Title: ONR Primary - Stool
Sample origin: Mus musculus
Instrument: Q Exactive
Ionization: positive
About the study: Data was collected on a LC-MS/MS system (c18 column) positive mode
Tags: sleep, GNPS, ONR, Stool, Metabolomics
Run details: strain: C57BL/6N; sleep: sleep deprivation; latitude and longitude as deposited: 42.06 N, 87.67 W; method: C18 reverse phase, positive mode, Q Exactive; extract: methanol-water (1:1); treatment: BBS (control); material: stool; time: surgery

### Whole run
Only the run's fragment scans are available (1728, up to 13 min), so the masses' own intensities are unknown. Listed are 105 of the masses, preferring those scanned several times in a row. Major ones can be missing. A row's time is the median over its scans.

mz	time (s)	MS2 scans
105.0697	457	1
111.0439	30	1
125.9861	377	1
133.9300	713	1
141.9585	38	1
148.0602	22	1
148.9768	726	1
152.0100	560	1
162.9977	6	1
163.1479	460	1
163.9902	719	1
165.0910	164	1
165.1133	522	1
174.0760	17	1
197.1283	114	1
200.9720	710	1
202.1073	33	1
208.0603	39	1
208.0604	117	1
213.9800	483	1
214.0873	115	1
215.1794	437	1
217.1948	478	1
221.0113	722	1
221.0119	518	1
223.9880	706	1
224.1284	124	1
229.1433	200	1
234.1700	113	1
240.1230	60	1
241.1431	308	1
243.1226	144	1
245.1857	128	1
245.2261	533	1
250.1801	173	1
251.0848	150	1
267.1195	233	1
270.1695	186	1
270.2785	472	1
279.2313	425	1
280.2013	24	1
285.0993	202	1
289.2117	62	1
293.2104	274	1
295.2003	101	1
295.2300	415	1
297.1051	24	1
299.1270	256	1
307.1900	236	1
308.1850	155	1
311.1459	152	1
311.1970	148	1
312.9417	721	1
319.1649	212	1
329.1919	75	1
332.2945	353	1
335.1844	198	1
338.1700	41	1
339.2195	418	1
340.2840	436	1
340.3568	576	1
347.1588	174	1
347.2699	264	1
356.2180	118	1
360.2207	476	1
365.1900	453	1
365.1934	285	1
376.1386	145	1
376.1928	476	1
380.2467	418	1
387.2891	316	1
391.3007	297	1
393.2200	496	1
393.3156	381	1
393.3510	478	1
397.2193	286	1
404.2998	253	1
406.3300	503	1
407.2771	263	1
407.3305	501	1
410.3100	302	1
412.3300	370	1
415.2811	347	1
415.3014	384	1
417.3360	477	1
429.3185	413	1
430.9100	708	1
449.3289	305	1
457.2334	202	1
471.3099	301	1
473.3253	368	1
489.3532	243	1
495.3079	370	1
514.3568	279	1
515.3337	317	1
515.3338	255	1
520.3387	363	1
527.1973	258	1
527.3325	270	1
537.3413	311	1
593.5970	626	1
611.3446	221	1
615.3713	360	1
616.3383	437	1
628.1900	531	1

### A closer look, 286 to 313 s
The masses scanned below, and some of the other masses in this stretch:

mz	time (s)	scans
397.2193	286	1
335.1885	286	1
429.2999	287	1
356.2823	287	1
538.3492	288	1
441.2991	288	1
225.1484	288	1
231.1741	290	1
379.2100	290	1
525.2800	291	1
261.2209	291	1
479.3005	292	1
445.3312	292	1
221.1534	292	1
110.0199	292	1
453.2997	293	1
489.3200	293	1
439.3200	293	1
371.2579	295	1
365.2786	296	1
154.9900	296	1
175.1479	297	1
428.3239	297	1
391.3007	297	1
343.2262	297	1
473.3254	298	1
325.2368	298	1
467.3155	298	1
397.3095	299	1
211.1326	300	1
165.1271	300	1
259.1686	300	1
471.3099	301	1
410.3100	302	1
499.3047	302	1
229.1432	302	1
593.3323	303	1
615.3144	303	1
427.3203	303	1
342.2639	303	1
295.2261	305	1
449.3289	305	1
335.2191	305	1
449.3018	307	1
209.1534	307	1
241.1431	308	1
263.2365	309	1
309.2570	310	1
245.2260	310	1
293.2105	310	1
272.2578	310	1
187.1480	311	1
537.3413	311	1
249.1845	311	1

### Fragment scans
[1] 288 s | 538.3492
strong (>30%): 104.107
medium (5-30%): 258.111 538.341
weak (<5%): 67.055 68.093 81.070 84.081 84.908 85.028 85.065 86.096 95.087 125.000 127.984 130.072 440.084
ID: A weak lead: LPC 18:1;O, C26H52NO8P, [M+H]+. Estimated probability 0.61.
Peak assignments: m/z 258.111 C8H21NO6P+; m/z 104.107 C5H14NO+; m/z 86.096 C5H12N+

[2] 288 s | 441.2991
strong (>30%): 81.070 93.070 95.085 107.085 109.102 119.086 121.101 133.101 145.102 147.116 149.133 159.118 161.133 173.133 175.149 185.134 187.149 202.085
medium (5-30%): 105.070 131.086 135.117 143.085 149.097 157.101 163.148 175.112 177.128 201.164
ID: Low-mass fragments fit 173.133 C13H17+, 163.148 C12H19+, 157.101 C12H13+, 147.116 C11H15+, 143.085 C11H11+, 135.117 C10H15+, 133.101 C10H13+, 131.086 C10H11+, 121.101 C9H13+, 119.086 C9H11+, 109.102 C8H13+, 107.085 C8H11+, 105.070 C8H9+, 95.085 C7H11+, 93.070 C7H9+, 81.070 C6H9+.

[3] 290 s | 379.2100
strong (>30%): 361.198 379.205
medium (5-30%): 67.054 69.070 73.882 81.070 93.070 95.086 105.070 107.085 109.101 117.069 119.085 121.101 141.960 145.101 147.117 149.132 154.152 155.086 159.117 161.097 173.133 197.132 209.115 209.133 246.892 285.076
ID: Low-mass fragments fit 159.117 C12H15+, 155.086 C12H11+, 149.132 C11H17+, 147.117 C11H15+, 145.101 C11H13+, 121.101 C9H13+, 119.085 C9H11+, 117.069 C9H9+, 109.101 C8H13+, 107.085 C8H11+, 105.070 C8H9+, 95.086 C7H11+, 93.070 C7H9+, 81.070 C6H9+, 69.070 C5H9+, 67.054 C5H7+.

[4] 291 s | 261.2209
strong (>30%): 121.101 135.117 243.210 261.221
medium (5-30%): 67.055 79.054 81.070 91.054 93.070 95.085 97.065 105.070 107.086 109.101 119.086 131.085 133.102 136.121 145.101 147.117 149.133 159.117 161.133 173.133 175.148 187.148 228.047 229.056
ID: A weak lead: FA 18:3, C18H30O2, [M+H-H2O]+. Estimated probability 0.53.
Peak assignments: m/z 261.221 C18H29O+ (precursor); m/z 243.210 C18H27+ loss of H2O; m/z 187.148 C14H19+ loss of C4H10O; m/z 175.148 C13H19+ loss of C5H10O; m/z 173.133 C13H17+ loss of C5H12O; m/z 161.133 C12H17+; m/z 159.117 C12H15+; m/z 149.133 C11H17+; m/z 147.117 C11H15+; m/z 145.101 C11H13+; m/z 135.117 C10H15+; m/z 133.102 C10H13+; m/z 131.085 C10H11+; m/z 121.101 C9H13+; m/z 119.086 C9H11+; m/z 109.101 C8H13+; m/z 107.086 C8H11+; m/z 105.070 C8H9+; m/z 97.065 C6H9O+; m/z 95.085 C7H11+; m/z 93.070 C7H9+; m/z 91.054 C7H7+; m/z 81.070 C6H9+; m/z 79.054 C6H7+; m/z 67.055 C5H7+

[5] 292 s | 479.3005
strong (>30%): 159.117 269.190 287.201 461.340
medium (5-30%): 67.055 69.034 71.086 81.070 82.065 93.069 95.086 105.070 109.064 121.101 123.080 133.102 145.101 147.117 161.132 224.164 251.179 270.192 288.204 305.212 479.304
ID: Ion C27H43O7+, likely [M+H]+ of C27H42O7; structure open. This scan alone may not settle the call. Estimated probability 0.85.
Peak assignments: m/z 479.304 C27H43O7+ (precursor); m/z 305.212 C19H29O3+; m/z 287.201 C19H27O2+; m/z 269.190 C19H25O+; m/z 251.179 C19H23+; m/z 161.132 C12H17+; m/z 159.117 C12H15+; m/z 147.117 C11H15+; m/z 145.101 C11H13+; m/z 133.102 C10H13+; m/z 123.080 C8H11O+; m/z 121.101 C9H13+; m/z 109.064 C7H9O+; m/z 105.070 C8H9+; m/z 95.086 C7H11+; m/z 93.069 C7H9+; m/z 81.070 C6H9+; m/z 71.086 C5H11+; m/z 69.034 C4H5O+; m/z 67.055 C5H7+

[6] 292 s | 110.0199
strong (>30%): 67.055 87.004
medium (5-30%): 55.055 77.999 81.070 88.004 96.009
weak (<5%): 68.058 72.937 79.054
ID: No confident match or formula.

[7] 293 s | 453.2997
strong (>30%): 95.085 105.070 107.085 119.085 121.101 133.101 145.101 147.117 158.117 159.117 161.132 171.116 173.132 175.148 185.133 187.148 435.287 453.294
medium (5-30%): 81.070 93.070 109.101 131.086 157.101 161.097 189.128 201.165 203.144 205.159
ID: Low-mass fragments fit 173.132 C13H17+, 171.116 C13H15+, 161.132 C12H17+, 159.117 C12H15+, 158.117 C8H16NO2+, 157.101 C12H13+, 147.117 C11H15+, 145.101 C11H13+, 133.101 C10H13+, 131.086 C10H11+, 121.101 C9H13+, 119.085 C9H11+, 109.101 C8H13+, 107.085 C8H11+, 105.070 C8H9+, 95.085 C7H11+, 93.070 C7H9+, 81.070 C6H9+.

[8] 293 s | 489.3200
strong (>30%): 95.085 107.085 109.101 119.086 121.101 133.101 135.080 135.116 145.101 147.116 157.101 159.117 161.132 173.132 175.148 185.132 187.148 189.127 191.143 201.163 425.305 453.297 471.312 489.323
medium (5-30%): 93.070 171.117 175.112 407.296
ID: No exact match. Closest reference: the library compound, CC1CCC2(C(=O)O)CCC3(C)C(=CCC4C5(C)C(O)C(O)C(O)C(C)(C)C5CCC43C)C2C1(C)O ([M+H]+ 505.3524), shifted by -16.0313 (-CH4). Ion C29H45O6+, neutral C29H44O6. The link is tentative.
Peak assignments: m/z 489.323 C29H45O6+ (precursor); m/z 471.312 C29H43O5+ loss of H2O; m/z 425.305 C28H41O3+ loss of CH2O2 + H2O; m/z 201.163 C15H21+; m/z 191.143 C13H19O+; m/z 189.127 C13H17O+; m/z 187.148 C14H19+; m/z 185.132 C14H17+; m/z 175.148 C13H19+; m/z 175.112 C12H15O+; m/z 173.132 C13H17+; m/z 171.117 C13H15+; m/z 161.132 C12H17+; m/z 159.117 C12H15+; m/z 157.101 C12H13+; m/z 147.116 C11H15+; m/z 145.101 C11H13+; m/z 135.116 C10H15+; m/z 133.101 C10H13+; m/z 121.101 C9H13+; m/z 119.086 C9H11+; m/z 107.085 C8H11+; m/z 95.085 C7H11+; m/z 93.070 C7H9+

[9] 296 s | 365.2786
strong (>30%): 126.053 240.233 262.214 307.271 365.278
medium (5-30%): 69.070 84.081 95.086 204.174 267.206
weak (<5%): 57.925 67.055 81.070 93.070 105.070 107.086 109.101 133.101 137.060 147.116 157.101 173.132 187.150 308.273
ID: Likely Lauramidopropyl betaine, CCCCCCCCCCCC(=O)NCCC[N+](C)(C)CC(=O)[O-] or a close isomer (C19H38N2O3, [M+Na]+). Estimated probability 0.90.
Peak assignments: m/z 365.278 C19H38N2NaO3+ (precursor); m/z 307.271 C17H36N2NaO+ loss of C2H2O2; m/z 267.206 C15H27N2O2+; m/z 262.214 C15H29NNaO+; m/z 240.233 C15H30NO+; m/z 173.132 C13H17+; m/z 157.101 C12H13+; m/z 147.116 C11H15+; m/z 137.060 C8H9O2+; m/z 133.101 C10H13+; m/z 126.053 C4H9NNaO2+; m/z 109.101 C8H13+; m/z 107.086 C8H11+; m/z 105.070 C8H9+; m/z 95.086 C7H11+; m/z 93.070 C7H9+; m/z 84.081 C5H10N+; m/z 81.070 C6H9+; m/z 69.070 C5H9+; m/z 67.055 C5H7+

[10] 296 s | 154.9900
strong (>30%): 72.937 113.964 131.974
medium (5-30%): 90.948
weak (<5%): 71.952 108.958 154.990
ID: Likely inorganic or metal-containing ion. Estimated probability 0.80.

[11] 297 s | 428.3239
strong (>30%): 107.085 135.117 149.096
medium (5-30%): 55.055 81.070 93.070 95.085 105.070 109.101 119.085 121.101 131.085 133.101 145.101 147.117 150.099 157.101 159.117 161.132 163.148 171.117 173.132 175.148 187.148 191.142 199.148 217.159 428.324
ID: Low-mass fragments fit 173.132 C13H17+, 171.117 C13H15+, 163.148 C12H19+, 161.132 C12H17+, 159.117 C12H15+, 157.101 C12H13+, 149.096 C10H13O+, 147.117 C11H15+, 145.101 C11H13+, 135.117 C10H15+, 133.101 C10H13+, 131.085 C10H11+, 121.101 C9H13+, 119.085 C9H11+, 109.101 C8H13+, 107.085 C8H11+, 105.070 C8H9+, 95.085 C7H11+, 93.070 C7H9+, 81.070 C6H9+, 55.055 C4H7+.

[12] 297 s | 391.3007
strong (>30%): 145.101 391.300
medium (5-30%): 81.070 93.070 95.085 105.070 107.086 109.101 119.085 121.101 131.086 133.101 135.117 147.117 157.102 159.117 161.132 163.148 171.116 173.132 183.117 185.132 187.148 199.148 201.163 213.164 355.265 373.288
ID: Tentative composition C28H39O+. Estimated probability 0.75.
Peak assignments: m/z 391.300 C28H39O+ (precursor); m/z 373.288 C28H37+ loss of H2O; m/z 213.164 C16H21+; m/z 201.163 C15H21+; m/z 199.148 C15H19+; m/z 187.148 C14H19+; m/z 185.132 C14H17+; m/z 183.117 C14H15+; m/z 173.132 C13H17+; m/z 171.116 C13H15+; m/z 163.148 C12H19+; m/z 161.132 C12H17+; m/z 159.117 C12H15+; m/z 157.102 C12H13+; m/z 147.117 C11H15+; m/z 145.101 C11H13+; m/z 135.117 C10H15+; m/z 133.101 C10H13+; m/z 131.086 C10H11+; m/z 121.101 C9H13+; m/z 119.085 C9H11+; m/z 109.101 C8H13+; m/z 107.086 C8H11+; m/z 105.070 C8H9+; m/z 95.085 C7H11+; m/z 93.070 C7H9+; m/z 81.070 C6H9+

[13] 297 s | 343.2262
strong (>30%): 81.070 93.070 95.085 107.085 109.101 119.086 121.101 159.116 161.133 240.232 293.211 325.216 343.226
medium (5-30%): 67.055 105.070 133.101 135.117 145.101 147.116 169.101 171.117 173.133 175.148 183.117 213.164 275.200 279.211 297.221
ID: Tentative composition C22H31O3+. Estimated probability 0.83.
Peak assignments: m/z 343.226 C22H31O3+ (precursor); m/z 325.216 C22H29O2+ loss of H2O; m/z 297.221 C21H29O+ loss of CH2O2; m/z 293.211 C18H29O3+ loss of C4H2; m/z 279.211 C21H27+ loss of CH2O2 + H2O; m/z 275.200 C18H27O2+ loss of C4H4O; m/z 213.164 C16H21+; m/z 183.117 C14H15+; m/z 175.148 C13H19+; m/z 173.133 C13H17+; m/z 171.117 C13H15+; m/z 169.101 C13H13+; m/z 161.133 C12H17+; m/z 159.116 C12H15+; m/z 147.116 C11H15+; m/z 145.101 C11H13+; m/z 135.117 C10H15+; m/z 133.101 C10H13+; m/z 121.101 C9H13+; m/z 119.086 C9H11+; m/z 109.101 C8H13+; m/z 107.085 C8H11+; m/z 105.070 C8H9+; m/z 95.085 C7H11+; m/z 93.070 C7H9+; m/z 81.070 C6H9+; m/z 67.055 C5H7+

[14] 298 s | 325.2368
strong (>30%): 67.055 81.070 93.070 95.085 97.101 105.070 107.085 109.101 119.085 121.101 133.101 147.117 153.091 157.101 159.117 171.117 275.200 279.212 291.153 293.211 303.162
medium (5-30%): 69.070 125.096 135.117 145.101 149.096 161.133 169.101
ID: Ion formula C19H33O4+; adduct and structure open. Estimated probability 1.00.
Peak assignments: m/z 293.211 C18H29O3+ loss of CH4O; m/z 275.200 C18H27O2+; m/z 171.117 C13H15+; m/z 169.101 C13H13+; m/z 161.133 C12H17+; m/z 159.117 C12H15+; m/z 157.101 C12H13+; m/z 153.091 C9H13O2+; m/z 149.096 C10H13O+; m/z 147.117 C11H15+; m/z 145.101 C11H13+; m/z 135.117 C10H15+; m/z 133.101 C10H13+; m/z 125.096 C8H13O+; m/z 121.101 C9H13+; m/z 119.085 C9H11+; m/z 109.101 C8H13+; m/z 107.085 C8H11+; m/z 105.070 C8H9+; m/z 97.101 C7H13+; m/z 95.085 C7H11+; m/z 93.070 C7H9+; m/z 81.070 C6H9+; m/z 69.070 C5H9+; m/z 67.055 C5H7+

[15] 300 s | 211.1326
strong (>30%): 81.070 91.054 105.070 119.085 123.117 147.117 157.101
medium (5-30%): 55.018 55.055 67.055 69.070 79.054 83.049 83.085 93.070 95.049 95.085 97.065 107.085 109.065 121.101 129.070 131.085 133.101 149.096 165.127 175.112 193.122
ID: A weak lead: FA 12:2;O2, C12H20O4, [M+H-H2O]+. Estimated probability 0.51.
Peak assignments: m/z 193.122 C12H17O2+ loss of H2O; m/z 175.112 C12H15O+ loss of 2 H2O; m/z 165.127 C11H17O+ loss of CH2O2; m/z 157.101 C12H13+ loss of 3 H2O; m/z 149.096 C10H13O+ loss of C2H6O2; m/z 147.117 C11H15+ loss of CH2O2 + H2O; m/z 133.101 C10H13+ loss of C2H6O3; m/z 131.085 C10H11+; m/z 129.070 C10H9+; m/z 123.117 C9H15+ loss of C3H4O3; m/z 121.101 C9H13+ loss of C3H6O3; m/z 119.085 C9H11+ loss of C3H8O3; m/z 109.065 C7H9O+; m/z 107.085 C8H11+; m/z 105.070 C8H9+; m/z 97.065 C6H9O+; m/z 95.085 C7H11+; m/z 95.049 C6H7O+; m/z 93.070 C7H9+; m/z 91.054 C7H7+; m/z 83.085 C6H11+; m/z 83.049 C5H7O+; m/z 81.070 C6H9+; m/z 79.054 C6H7+; m/z 69.070 C5H9+; m/z 67.055 C5H7+; m/z 55.055 C4H7+; m/z 55.018 C3H3O+

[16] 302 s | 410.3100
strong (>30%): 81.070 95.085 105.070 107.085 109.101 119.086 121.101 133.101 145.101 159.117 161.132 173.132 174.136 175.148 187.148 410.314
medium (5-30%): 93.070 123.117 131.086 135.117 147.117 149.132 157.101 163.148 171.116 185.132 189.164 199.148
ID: Ranked ion formulas (unconfirmed): C20H44NO7+, score 0.66. If C20H44NO7+: peaks explained: 199.148 C15H19+, 189.164 C14H21+, 187.148 C14H19+, 185.132 C14H17+, 175.148 C13H19+, 173.132 C13H17+, 171.116 C13H15+, 163.148 C12H19+, 161.132 C12H17+, 159.117 C12H15+, 157.101 C12H13+, 149.132 C11H17+, 147.117 C11H15+, 145.101 C11H13+, 135.117 C10H15+, 133.101 C10H13+, 131.086 C10H11+, 123.117 C9H15+, 121.101 C9H13+, 119.086 C9H11+, 109.101 C8H13+, 107.085 C8H11+, 105.070 C8H9+, 95.085 C7H11+, 93.070 C7H9+, 81.070 C6H9+.

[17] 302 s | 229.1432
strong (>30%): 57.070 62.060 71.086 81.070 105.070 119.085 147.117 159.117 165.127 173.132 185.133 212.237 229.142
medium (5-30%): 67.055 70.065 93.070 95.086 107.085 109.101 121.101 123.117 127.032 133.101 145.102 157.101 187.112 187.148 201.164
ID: Mass differences fit CH2O2 + H2O to 165.127. Low-mass fragments fit 165.127 C11H17O+, 123.117 C9H15+, 121.101 C9H13+, 109.101 C8H13+, 107.085 C8H11+, 95.086 C7H11+, 93.070 C7H9+, 81.070 C6H9+, 71.086 C5H11+, 70.065 C4H8N+, 67.055 C5H7+, 62.060 C2H8NO+, 57.070 C4H9+.

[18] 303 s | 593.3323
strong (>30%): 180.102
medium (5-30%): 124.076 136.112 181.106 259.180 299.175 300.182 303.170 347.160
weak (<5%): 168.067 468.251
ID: [M+H]+ of C33H44N4O6; best candidate, uncertain: Urobilinogen, CCC1=C(C)C(Cc2[nH]c(Cc3[nH]c(CC4NC(=O)C(C)=C4CC)c(C)c3CCC(=O)O)c(CCC(=O)O)c2C)NC1=O. Estimated probability 0.61.
Peak assignments: m/z 347.160 C18H23N2O5+; m/z 303.170 C17H23N2O3+; m/z 299.175 C18H23N2O2+; m/z 259.180 C16H23N2O+; m/z 180.102 C10H14NO2+; m/z 136.112 C9H14N+; m/z 124.076 C7H10NO+
Possible structures for C33H44N4O6 [M+H]+ (probability): Urobilinogen, CCC1=C(C)C(Cc2[nH]c(Cc3[nH]c(CC4NC(=O)C(C)=C4CC)c(C)c3CCC(=O)O)c(CCC(=O)O)c2C)NC1=O: 61%; CCC1=C(C)C(Cc2[nH]c(Cc3[nH]c(CC4NC(=O)C(CC)=C4C)c(C)c3CCC(=O)O)c(CCC(=O)O)c2C)NC1=O: 8%; other: 31%

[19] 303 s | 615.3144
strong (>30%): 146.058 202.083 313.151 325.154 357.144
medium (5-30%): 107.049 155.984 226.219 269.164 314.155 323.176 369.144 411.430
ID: Appears at about the same time as scan 18, and together they fit one molecule, C33H44N4O6, as [M+H]+ there and [M+Na]+ here. Likely Urobilinogen, CCC1=C(C)C(Cc2[nH]c(Cc3[nH]c(CC4NC(=O)C(C)=C4CC)c(C)c3CCC(=O)O)c(CCC(=O)O)c2C)NC1=O (C33H44N4O6, [M+Na]+). Estimated probability 0.70.
Peak assignments: m/z 369.144 C20H21N2O5+; m/z 357.144 C19H21N2O5+; m/z 325.154 C19H21N2O3+; m/z 269.164 C17H21N2O+; m/z 146.058 C7H9NNaO+; m/z 107.049 C7H7O+
Possible structures for C33H44N4O6 [M+Na]+ (probability): Urobilinogen, CCC1=C(C)C(Cc2[nH]c(Cc3[nH]c(CC4NC(=O)C(C)=C4CC)c(C)c3CCC(=O)O)c(CCC(=O)O)c2C)NC1=O: 70%; CCC1=C(C)C(Cc2[nH]c(Cc3[nH]c(CC4NC(=O)C(CC)=C4C)c(C)c3CCC(=O)O)c(CCC(=O)O)c2C)NC1=O: 8%; other: 22%

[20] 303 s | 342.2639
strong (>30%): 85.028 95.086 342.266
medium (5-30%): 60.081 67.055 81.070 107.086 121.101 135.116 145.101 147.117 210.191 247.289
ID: Ion formula C19H36NO4+; adduct and structure open. Estimated probability 1.00.
Peak assignments: m/z 342.266 C19H36NO4+ (precursor); m/z 147.117 C11H15+; m/z 145.101 C11H13+; m/z 135.116 C10H15+; m/z 121.101 C9H13+; m/z 107.086 C8H11+; m/z 95.086 C7H11+; m/z 85.028 C4H5O2+; m/z 81.070 C6H9+; m/z 67.055 C5H7+; m/z 60.081 C3H10N+

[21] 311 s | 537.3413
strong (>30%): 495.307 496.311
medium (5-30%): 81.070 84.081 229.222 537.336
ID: Low-mass fragments fit 84.081 C5H10N+, 81.070 C6H9+.

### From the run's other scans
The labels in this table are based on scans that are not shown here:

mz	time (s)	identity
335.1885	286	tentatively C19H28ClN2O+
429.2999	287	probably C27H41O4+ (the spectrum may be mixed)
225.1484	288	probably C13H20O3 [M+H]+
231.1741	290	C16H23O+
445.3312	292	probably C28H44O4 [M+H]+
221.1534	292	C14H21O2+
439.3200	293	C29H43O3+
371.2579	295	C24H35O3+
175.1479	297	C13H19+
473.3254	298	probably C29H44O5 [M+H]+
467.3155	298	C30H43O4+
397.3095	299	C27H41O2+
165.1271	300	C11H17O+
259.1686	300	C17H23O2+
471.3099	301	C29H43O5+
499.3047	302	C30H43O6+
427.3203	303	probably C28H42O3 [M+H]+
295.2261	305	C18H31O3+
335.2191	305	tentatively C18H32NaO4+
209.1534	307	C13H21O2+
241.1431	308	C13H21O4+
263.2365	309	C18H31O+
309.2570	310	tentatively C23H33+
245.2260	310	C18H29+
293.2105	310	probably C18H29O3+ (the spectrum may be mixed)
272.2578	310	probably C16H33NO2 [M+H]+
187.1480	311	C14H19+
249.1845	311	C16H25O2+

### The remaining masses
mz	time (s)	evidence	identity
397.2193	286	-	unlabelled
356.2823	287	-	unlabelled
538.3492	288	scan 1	tentatively LPC 18:1;O, C26H52NO8P [M+H]+
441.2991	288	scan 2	unlabelled
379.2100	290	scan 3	unlabelled
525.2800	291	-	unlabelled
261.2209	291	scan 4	tentatively FA 18:3, C18H30O2 [M+H-H2O]+
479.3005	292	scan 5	probably C27H42O7 [M+H]+
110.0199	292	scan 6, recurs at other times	unlabelled (perhaps background, or a peak's tail)
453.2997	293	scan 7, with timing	probably [M+H-2H2O]+ of the molecule that gives 489.3200 (C29H44O6)
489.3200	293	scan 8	probably C29H44O6 [M+H]+
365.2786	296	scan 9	likely Lauramidopropyl betaine or an isomer, C19H38N2O3 [M+Na]+, usually a lab contaminant
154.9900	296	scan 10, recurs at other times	probably an inorganic or metal-containing ion (perhaps background, or a peak's tail)
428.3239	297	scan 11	unlabelled
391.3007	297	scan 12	tentatively C28H39O+
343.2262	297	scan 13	tentatively C22H31O3+
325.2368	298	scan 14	C19H33O4+
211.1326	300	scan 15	tentatively FA 12:2;O2, C12H20O4 [M+H-H2O]+
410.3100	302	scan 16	unlabelled
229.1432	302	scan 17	unlabelled
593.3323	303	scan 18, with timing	probably [M+H]+ of the molecule that gives 615.3144 (likely Urobilinogen)
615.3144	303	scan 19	likely Urobilinogen, C33H44N4O6 [M+Na]+
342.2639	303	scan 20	C19H36NO4+
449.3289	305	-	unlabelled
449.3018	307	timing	probably [M+Na]+ of the molecule that gives 427.3203 (C28H42O3)
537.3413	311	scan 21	unlabelled

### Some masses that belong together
- At 293 s, 2 masses probably come from one molecule, C29H44O6: 489.3200 [M+H]+ and 453.2997 [M+H-2H2O]+.
- At 303 s, 2 masses probably come from one molecule, likely Urobilinogen (C33H44N4O6): 615.3144 [M+Na]+ and 593.3323 [M+H]+.
- At 303 s, 2 masses probably come from one molecule, C28H42O3: 427.3203 [M+H]+ and 449.3018 [M+Na]+.